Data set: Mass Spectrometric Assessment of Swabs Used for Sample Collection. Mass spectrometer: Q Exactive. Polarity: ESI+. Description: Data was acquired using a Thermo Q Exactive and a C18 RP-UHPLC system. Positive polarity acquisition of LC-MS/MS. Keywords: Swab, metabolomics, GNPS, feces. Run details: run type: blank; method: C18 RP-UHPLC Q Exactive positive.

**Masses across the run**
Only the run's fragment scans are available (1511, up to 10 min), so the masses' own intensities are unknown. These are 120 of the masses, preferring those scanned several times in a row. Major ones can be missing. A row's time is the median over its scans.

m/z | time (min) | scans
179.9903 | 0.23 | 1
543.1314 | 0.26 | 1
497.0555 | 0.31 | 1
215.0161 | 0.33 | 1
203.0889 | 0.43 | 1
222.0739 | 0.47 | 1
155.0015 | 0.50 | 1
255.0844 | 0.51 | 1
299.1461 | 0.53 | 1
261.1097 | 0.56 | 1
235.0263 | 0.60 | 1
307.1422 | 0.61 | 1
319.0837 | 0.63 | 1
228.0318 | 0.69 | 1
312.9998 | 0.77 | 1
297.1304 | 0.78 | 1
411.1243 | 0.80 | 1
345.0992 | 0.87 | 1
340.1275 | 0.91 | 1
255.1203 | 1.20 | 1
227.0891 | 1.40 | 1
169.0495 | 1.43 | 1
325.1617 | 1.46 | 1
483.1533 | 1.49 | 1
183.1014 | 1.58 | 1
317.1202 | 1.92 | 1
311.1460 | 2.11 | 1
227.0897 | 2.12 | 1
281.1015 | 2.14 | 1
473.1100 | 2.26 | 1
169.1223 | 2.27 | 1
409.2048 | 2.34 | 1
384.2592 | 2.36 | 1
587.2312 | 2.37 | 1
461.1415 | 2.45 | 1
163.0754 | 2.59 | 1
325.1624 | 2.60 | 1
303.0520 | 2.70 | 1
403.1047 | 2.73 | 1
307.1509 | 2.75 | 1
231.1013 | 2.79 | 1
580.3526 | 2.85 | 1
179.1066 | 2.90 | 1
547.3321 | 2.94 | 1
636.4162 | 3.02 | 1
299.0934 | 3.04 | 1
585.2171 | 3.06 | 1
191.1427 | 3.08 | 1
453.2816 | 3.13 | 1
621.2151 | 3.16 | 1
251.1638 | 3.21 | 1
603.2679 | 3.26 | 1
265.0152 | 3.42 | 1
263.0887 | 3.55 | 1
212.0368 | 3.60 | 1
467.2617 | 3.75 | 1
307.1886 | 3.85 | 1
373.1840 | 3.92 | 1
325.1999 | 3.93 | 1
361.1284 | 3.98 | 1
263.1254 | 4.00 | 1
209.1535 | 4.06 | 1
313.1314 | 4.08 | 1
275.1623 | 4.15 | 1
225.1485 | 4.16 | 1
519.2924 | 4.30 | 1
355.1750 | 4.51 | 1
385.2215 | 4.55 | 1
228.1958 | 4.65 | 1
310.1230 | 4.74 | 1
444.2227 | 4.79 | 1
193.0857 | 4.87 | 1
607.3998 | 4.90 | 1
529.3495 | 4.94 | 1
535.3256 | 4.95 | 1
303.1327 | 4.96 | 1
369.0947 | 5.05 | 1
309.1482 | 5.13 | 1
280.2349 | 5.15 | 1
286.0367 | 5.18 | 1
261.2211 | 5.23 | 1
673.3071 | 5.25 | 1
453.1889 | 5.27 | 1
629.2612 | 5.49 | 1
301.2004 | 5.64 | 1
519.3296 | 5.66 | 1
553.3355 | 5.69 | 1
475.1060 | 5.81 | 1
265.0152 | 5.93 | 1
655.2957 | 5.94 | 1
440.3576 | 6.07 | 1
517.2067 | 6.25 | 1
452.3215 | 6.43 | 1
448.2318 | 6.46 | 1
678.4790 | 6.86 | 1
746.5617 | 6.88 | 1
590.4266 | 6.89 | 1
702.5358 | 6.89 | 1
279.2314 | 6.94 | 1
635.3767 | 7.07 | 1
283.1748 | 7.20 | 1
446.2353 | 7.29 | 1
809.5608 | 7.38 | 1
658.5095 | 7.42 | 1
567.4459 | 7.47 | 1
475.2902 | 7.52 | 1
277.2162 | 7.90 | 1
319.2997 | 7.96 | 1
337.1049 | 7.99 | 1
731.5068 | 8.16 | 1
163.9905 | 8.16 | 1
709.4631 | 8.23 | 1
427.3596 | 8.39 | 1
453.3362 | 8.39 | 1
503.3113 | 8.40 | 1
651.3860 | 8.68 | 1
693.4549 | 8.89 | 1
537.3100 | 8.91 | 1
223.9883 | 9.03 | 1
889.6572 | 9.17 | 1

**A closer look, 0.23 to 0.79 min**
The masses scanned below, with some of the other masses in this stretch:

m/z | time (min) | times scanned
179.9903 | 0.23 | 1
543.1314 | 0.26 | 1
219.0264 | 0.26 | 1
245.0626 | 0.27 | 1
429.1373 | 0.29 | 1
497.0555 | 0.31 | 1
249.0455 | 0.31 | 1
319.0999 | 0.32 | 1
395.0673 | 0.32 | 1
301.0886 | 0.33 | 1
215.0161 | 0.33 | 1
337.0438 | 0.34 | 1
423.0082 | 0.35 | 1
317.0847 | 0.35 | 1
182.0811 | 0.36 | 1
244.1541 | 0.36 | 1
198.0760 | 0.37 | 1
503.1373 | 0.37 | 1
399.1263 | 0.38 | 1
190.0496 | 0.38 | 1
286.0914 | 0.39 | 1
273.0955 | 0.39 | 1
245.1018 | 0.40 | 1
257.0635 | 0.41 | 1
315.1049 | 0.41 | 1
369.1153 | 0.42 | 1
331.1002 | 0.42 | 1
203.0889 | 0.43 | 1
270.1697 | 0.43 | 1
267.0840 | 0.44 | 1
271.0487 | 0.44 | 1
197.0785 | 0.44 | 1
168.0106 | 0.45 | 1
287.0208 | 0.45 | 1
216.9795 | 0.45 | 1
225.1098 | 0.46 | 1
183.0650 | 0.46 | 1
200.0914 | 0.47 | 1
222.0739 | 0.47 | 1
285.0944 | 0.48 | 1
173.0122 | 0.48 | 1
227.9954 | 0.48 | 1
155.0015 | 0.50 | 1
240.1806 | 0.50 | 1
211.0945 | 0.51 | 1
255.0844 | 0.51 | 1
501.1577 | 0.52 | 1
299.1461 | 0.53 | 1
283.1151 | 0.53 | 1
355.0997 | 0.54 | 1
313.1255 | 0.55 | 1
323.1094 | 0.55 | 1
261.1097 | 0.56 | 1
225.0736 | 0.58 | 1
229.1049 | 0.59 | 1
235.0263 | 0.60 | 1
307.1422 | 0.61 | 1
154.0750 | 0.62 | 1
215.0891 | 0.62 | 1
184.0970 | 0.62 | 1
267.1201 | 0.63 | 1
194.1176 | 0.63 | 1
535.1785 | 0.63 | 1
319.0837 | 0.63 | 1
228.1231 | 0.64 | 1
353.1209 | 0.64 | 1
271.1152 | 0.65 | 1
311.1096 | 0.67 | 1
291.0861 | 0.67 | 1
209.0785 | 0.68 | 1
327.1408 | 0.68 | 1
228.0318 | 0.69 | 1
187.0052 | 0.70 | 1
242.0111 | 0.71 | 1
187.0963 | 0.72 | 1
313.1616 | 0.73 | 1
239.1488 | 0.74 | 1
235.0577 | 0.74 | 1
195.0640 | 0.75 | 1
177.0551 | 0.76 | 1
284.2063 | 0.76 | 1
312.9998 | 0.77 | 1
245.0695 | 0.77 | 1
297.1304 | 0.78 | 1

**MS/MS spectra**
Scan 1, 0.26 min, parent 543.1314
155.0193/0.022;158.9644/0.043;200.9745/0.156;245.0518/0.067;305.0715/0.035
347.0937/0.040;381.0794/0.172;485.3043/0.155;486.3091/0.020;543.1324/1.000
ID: The ion is C21H28NaO15+. This scan alone may not settle the call.

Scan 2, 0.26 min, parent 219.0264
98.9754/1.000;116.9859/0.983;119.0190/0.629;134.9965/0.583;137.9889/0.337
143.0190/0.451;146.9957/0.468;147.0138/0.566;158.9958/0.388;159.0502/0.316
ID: Likely calcium adduct ion: CaC3H12N2O5Na+. Confidence 0.51.

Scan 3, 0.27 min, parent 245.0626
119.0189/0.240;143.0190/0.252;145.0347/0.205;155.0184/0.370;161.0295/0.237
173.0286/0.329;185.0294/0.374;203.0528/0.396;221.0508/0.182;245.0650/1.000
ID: Neutral losses: C2H2O to 203.0528.

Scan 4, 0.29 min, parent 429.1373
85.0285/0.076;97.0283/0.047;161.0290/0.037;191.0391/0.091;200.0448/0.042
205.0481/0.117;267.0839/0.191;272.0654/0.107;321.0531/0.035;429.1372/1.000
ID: Tentatively COc1cc(C(O)C(O)CO)cc(OC)c1OC1OC(CO)C(O)C(O)C1O or a related isomer (C17H26O11, [M+Na]+). This scan alone may not settle the call. Confidence 0.59.
Fragment ions:
85.0285 C4H5O2+
97.0283 C5H5O2+
205.0481 C9H10NaO4+
267.0839 C11H16NaO6+ (loss of C6H10O5)
429.1372 precursor

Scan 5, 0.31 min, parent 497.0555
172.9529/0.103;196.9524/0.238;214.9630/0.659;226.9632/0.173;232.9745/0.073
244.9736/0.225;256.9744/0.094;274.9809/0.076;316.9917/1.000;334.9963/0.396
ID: Reads as inorganic or metal-containing ion. Confidence 0.80.

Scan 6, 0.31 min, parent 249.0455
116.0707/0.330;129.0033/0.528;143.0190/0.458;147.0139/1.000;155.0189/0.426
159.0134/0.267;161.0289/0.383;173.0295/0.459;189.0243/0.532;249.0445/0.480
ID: Neutral losses: C2H4O2 to 189.0243.

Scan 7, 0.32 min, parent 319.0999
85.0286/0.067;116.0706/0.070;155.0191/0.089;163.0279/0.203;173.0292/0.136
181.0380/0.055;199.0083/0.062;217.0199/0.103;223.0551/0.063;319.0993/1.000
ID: Likely calcium adduct ion: CaC11H23N2O4S+. Confidence 0.62.

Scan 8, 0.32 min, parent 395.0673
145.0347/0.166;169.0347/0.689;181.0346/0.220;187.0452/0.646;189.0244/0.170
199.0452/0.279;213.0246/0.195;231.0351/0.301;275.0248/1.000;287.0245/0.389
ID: Formula candidates: C14H16N2NaO10+ 0.13.

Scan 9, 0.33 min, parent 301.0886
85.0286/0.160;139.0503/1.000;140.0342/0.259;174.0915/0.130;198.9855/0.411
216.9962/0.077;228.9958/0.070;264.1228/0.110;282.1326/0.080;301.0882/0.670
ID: Likely calcium adduct ion: CaC11H21N2O3S+. Confidence 0.52.

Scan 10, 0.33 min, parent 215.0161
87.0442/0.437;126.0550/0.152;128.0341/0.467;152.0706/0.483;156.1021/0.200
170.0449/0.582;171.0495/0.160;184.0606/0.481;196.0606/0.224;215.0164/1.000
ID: By mass alone: 87.0442 C4H7O2+.

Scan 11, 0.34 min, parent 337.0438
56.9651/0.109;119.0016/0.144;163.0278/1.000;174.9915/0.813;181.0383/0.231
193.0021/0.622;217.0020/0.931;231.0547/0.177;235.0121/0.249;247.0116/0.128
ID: Reads as metal adduct ion. Confidence 0.56.

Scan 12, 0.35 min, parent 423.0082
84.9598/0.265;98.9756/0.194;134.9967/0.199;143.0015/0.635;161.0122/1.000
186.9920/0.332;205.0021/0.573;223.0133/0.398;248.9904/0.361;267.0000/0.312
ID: Reads as metal adduct ion. Confidence 0.62.

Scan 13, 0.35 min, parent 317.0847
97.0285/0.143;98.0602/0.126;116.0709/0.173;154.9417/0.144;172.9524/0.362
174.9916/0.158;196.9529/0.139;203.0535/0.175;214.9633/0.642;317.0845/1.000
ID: By mass alone: 116.0709 C5H10NO2+, 98.0602 C5H8NO+, 97.0285 C5H5O2+.

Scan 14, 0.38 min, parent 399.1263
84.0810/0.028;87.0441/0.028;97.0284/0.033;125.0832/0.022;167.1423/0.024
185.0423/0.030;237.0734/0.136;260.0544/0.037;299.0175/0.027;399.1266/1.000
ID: Neutral losses: C6H10O5 to 237.0734. By mass alone: 97.0284 C5H5O2+, 87.0441 C4H7O2+, 84.0810 C5H10N+.

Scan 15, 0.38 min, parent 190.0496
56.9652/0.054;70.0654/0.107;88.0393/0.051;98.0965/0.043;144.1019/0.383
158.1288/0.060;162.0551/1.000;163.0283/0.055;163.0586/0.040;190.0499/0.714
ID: Neutral losses: CO to 162.0551. By mass alone: 70.0654 C4H8N+.

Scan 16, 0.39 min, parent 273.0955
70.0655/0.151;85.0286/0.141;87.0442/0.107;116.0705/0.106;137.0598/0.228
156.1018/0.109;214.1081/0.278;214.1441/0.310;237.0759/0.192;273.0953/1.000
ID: By mass alone: 116.0705 C5H10NO2+, 87.0442 C4H7O2+, 85.0286 C4H5O2+, 70.0655 C4H8N+.

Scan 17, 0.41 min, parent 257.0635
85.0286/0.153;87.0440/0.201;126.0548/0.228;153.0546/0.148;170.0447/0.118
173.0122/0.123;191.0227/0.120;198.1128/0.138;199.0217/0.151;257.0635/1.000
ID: By mass alone: 87.0440 C4H7O2+, 85.0286 C4H5O2+.

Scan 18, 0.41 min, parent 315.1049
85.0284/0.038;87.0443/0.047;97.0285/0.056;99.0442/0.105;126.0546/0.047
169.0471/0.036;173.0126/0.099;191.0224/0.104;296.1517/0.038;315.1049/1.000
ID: Neutral losses: C6H10O4 to 169.0471. By mass alone: 99.0442 C5H7O2+, 97.0285 C5H5O2+, 87.0443 C4H7O2+, 85.0284 C4H5O2+.

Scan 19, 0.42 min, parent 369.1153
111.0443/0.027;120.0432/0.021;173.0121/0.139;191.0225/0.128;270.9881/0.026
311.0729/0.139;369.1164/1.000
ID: The ion is C15H22NaO9+. This scan alone may not settle the call.

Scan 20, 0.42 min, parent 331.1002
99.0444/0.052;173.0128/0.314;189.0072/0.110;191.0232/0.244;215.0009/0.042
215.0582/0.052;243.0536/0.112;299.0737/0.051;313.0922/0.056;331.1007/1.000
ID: Neutral losses: CH4O to 299.0737. By mass alone: 99.0444 C5H7O2+.

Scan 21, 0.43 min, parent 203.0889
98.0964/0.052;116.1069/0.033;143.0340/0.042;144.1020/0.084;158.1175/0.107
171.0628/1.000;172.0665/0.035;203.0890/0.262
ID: Ion C7H16NaO5+, likely [M+Na]+ of C7H16O5; structure open. Confidence 0.95.
Fragment ions:
171.0628 C6H12NaO4+ (loss of CH4O)
203.0890 precursor
Structure candidates for C7H16O5 [M+Na]+, most likely first:
COC(CC(O)C(O)CO)OC (in silico): 0.07
COC(OC)C(O)C(O)C(C)O (in silico): 0.04
other: 0.89

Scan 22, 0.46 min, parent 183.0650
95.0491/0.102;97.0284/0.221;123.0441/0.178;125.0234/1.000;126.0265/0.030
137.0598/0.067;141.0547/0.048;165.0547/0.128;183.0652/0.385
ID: The ion is C9H11O4+. Confidence 1.00.
Fragment ions:
95.0491 C6H7O+ (loss of C3H4O3)
97.0284 C5H5O2+ (loss of C4H6O2)
123.0441 C7H7O2+ (loss of C2H4O2)
125.0234 C6H5O3+ (loss of C3H6O)
137.0598 C8H9O2+ (loss of CH2O2)
141.0547 C7H9O3+ (loss of C2H2O)
165.0547 C9H9O3+ (loss of H2O)
183.0652 precursor

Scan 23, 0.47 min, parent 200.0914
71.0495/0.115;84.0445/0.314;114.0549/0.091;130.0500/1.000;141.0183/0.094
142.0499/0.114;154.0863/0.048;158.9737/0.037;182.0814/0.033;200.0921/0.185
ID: The ion is C9H14NO4+. Confidence 1.00. Likely class: Carboxylic acids and derivatives.
Fragment ions:
71.0495 C4H7O+ (loss of C5H7NO3)
84.0445 C4H6NO+ (loss of C5H8O3)
114.0549 C5H8NO2+ (loss of C4H6O2)
130.0500 C5H8NO3+ (loss of C4H6O)
141.0183 C6H5O4+ (loss of C3H9N)
142.0499 C6H8NO3+ (loss of C3H6O)
154.0863 C8H12NO2+ (loss of CH2O2)
200.0921 precursor
Structure candidates for C9H13NO4 [M+H]+, most likely first:
5-oxo-1-(3-oxobutyl)pyrrolidine-2-carboxylic acid, CC(=O)CCN1C(=O)CCC1C(=O)O: 0.45
1-butanoyl-5-oxopyrrolidine-2-carboxylic acid, CCCC(=O)N1C(=O)CCC1C(=O)O: 0.06
1-(2-methylpropanoyl)-5-oxopyrrolidine-2-carboxylic acid, CC(C)C(=O)N1C(=O)CCC1C(=O)O: 0.05
3-methyl-4-(3-oxobutyl)morpholine-2,5-dione, CC(=O)CCN1C(=O)COC(=O)C1C: 0.04
O=C1CCC(C(=O)OCC=CCO)N1 (in silico): 0.03
other: 0.37

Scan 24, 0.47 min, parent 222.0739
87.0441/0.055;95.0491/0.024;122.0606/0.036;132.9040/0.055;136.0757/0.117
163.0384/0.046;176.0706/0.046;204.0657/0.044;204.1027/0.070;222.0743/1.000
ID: The ion is C9H13NNaO4+. Another ion of the same compound would help confirm this. Confidence 0.98.
Fragment ions:
87.0441 C4H7O2+ (loss of C5H6NNaO2)
95.0491 C6H7O+ (loss of C3H6NNaO3)
122.0606 C7H8NO+ (loss of C2H5NaO3)
136.0757 C8H10NO+ (loss of CH3NaO3)
163.0384 C9H7O3+
222.0743 precursor

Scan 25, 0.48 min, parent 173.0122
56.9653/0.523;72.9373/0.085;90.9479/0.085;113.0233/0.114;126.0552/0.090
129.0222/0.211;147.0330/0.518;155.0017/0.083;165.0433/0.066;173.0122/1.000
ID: Likely calcium adduct ion: CaC5H9O4+. Confidence 0.63.

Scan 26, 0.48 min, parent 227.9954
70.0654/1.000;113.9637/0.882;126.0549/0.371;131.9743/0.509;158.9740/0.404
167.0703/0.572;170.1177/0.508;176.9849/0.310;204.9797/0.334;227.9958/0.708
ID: No annotation.

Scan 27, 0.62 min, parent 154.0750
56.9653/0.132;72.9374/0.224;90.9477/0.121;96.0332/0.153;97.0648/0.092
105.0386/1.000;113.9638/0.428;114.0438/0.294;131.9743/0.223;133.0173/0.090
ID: By mass alone: 97.0648 C6H9O+.

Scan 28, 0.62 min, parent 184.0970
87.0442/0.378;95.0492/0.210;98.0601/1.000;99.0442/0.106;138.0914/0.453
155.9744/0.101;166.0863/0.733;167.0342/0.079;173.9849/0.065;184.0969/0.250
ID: The ion is C9H14NO3+. Confidence 0.99.
Fragment ions:
87.0442 C4H7O2+ (loss of C5H7NO)
95.0492 C6H7O+ (loss of C3H7NO2)
98.0601 C5H8NO+ (loss of C4H6O2)
99.0442 C5H7O2+ (loss of C4H7NO)
138.0914 C8H12NO+ (loss of CH2O2)
166.0863 C9H12NO2+ (loss of H2O)
184.0969 precursor
Structure candidates for C9H13NO3 [M+H]+, most likely first:
4-(pent-4-ynoylamino)butanoic acid, C#CCCC(=O)NCCCC(=O)O: 0.11
other: 0.89

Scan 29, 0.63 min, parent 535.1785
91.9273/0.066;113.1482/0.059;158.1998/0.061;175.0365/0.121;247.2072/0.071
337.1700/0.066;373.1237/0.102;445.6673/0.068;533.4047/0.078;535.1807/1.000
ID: Tentative composition C24H32NaO12+. This scan alone may not settle the call.

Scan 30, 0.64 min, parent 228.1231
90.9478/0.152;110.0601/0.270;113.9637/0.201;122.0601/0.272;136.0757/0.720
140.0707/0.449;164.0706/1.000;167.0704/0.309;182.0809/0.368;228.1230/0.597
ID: Ion C11H18NO4+, likely [M+H]+ of C11H17NO4; structure open. Confidence 0.74.
Fragment ions:
110.0601 C6H8NO+ (loss of C5H10O3)
122.0601 C7H8NO+ (loss of C4H10O3)
136.0757 C8H10NO+ (loss of C3H8O3)
140.0707 C7H10NO2+ (loss of C4H8O2)
164.0706 C9H10NO2+
167.0704 C9H11O3+ (loss of C2H7NO)
182.0809 C9H12NO3+ (loss of C2H6O)
228.1230 precursor

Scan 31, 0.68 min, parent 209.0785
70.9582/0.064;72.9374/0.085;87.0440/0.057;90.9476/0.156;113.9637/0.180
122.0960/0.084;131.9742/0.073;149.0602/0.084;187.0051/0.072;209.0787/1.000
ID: The ion is C9H14NaO4+. Another ion of the same compound would help confirm this.

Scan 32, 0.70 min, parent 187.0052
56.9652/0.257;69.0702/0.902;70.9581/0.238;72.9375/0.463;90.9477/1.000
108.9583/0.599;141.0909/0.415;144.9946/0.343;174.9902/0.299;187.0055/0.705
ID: Likely iron adduct ion: FeC6H11O3+. Confidence 0.90.

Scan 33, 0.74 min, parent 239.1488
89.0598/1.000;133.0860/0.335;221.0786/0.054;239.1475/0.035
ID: The ion is C10H23O6+. Possibly formed in the source. Confidence 1.00.
Fragment ions:
89.0598 C4H9O2+ (loss of C6H14O4)
133.0860 C6H13O3+ (loss of C4H10O3)
239.1475 precursor

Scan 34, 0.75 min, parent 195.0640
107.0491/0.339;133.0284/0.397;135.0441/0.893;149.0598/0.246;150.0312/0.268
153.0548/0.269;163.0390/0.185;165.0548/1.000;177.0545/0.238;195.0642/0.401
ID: Ion C10H11O4+, likely [M+H]+ of C10H10O4; structure open. Confidence 0.80.
Fragment ions:
107.0491 C7H7O+ (loss of C3H4O3)
133.0284 C8H5O2+ (loss of C2H6O2)
135.0441 C8H7O2+ (loss of C2H4O2)
149.0598 C9H9O2+ (loss of CH2O2)
150.0312 C8H6O3+•
153.0548 C8H9O3+ (loss of C2H2O)
163.0390 C9H7O3+ (loss of CH4O)
165.0548 C9H9O3+ (loss of CH2O)
177.0545 C10H9O3+ (loss of H2O)
195.0642 precursor

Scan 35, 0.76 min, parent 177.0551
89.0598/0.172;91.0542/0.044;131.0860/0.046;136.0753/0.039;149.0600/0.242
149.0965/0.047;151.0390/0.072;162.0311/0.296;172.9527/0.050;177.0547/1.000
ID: The ion is C10H9O3+. Confidence 0.99.
Fragment ions:
91.0542 C7H7+ (loss of C3H2O3)
149.0600 C9H9O2+ (loss of CO)
151.0390 C8H7O3+ (loss of C2H2)
162.0311 C9H6O3+•
177.0547 precursor

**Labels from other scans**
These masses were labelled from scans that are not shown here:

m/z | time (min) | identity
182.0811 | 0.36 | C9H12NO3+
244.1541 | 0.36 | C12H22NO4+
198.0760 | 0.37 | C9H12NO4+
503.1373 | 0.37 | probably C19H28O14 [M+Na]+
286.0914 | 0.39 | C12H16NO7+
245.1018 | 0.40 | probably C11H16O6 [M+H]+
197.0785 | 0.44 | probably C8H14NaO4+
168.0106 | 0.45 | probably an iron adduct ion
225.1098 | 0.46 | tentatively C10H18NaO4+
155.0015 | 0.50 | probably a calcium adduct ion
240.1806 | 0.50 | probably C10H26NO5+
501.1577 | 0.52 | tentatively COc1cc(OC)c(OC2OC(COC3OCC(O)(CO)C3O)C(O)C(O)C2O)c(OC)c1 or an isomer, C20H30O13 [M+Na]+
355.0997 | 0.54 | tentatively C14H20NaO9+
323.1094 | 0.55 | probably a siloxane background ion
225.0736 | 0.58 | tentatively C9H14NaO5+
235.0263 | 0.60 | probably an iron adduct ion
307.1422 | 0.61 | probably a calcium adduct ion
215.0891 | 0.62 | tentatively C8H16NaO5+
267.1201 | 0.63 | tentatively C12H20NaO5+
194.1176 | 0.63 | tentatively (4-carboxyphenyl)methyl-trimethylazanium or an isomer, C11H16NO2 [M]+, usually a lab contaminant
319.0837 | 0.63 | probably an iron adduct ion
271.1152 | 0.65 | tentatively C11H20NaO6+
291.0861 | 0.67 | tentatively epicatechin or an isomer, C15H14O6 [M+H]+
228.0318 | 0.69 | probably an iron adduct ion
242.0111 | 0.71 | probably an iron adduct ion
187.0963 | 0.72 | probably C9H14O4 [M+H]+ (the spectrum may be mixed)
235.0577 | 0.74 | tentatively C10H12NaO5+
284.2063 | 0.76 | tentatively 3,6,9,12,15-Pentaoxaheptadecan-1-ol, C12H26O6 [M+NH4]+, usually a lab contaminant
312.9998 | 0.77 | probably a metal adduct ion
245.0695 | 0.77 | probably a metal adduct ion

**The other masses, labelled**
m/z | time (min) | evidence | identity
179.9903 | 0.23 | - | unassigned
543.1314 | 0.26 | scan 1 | probably C21H28NaO15+
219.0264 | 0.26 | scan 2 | probably a calcium adduct ion
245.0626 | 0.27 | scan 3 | unassigned
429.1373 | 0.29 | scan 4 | tentatively COc1cc(C(O)C(O)CO)cc(OC)c1OC1OC(CO)C(O)C(O)C1O or an isomer, C17H26O11 [M+Na]+
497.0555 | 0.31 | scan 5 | probably an inorganic or metal-containing ion
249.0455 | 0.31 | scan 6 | unassigned
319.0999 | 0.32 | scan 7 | probably a calcium adduct ion
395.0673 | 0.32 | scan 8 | unassigned
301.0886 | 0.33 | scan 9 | probably a calcium adduct ion
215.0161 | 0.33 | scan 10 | unassigned
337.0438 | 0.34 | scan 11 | probably a metal adduct ion
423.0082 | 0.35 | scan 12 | probably a metal adduct ion
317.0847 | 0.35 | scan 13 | unassigned
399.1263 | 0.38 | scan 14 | unassigned
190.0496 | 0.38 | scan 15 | unassigned
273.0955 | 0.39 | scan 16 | unassigned
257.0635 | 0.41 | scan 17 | unassigned
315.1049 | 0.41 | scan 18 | unassigned
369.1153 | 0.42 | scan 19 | probably C15H22NaO9+
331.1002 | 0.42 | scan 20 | unassigned
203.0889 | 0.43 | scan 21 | probably C7H16O5 [M+Na]+
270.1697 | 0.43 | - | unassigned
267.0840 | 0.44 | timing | probably [M+Na]+ of the molecule that gives 245.1018 (C11H16O6)
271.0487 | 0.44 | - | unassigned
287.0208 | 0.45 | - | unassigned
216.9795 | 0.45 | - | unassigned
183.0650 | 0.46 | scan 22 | C9H11O4+
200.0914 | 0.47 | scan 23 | C9H14NO4+
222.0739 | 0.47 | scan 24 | probably C9H13NNaO4+
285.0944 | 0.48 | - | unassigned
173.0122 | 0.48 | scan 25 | probably a calcium adduct ion
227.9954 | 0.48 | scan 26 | unassigned
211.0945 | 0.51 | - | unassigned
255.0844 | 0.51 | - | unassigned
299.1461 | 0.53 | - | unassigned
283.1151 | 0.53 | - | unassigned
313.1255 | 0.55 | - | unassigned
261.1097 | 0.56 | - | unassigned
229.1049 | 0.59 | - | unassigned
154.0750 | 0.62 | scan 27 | unassigned
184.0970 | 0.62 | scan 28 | C9H14NO3+
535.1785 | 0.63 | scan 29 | tentatively C24H32NaO12+
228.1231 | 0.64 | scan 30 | probably C11H17NO4 [M+H]+
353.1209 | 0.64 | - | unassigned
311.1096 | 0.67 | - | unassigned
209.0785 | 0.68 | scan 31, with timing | probably [M+Na]+ of the molecule that gives 187.0963 (C9H14O4)
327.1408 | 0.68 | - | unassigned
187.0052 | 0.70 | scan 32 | probably an iron adduct ion
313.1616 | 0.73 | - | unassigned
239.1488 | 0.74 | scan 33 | C10H23O6+
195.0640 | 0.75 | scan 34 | probably C10H10O4 [M+H]+
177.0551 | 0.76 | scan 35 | C10H9O3+
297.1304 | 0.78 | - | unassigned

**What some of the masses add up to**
- At 0.40 min, 2 masses probably come from one molecule, C11H16O6: 245.1018 [M+H]+ and 267.0840 [M+Na]+.
- At 0.72 min, 2 masses probably come from one molecule, C9H14O4: 187.0963 [M+H]+ and 209.0785 [M+Na]+.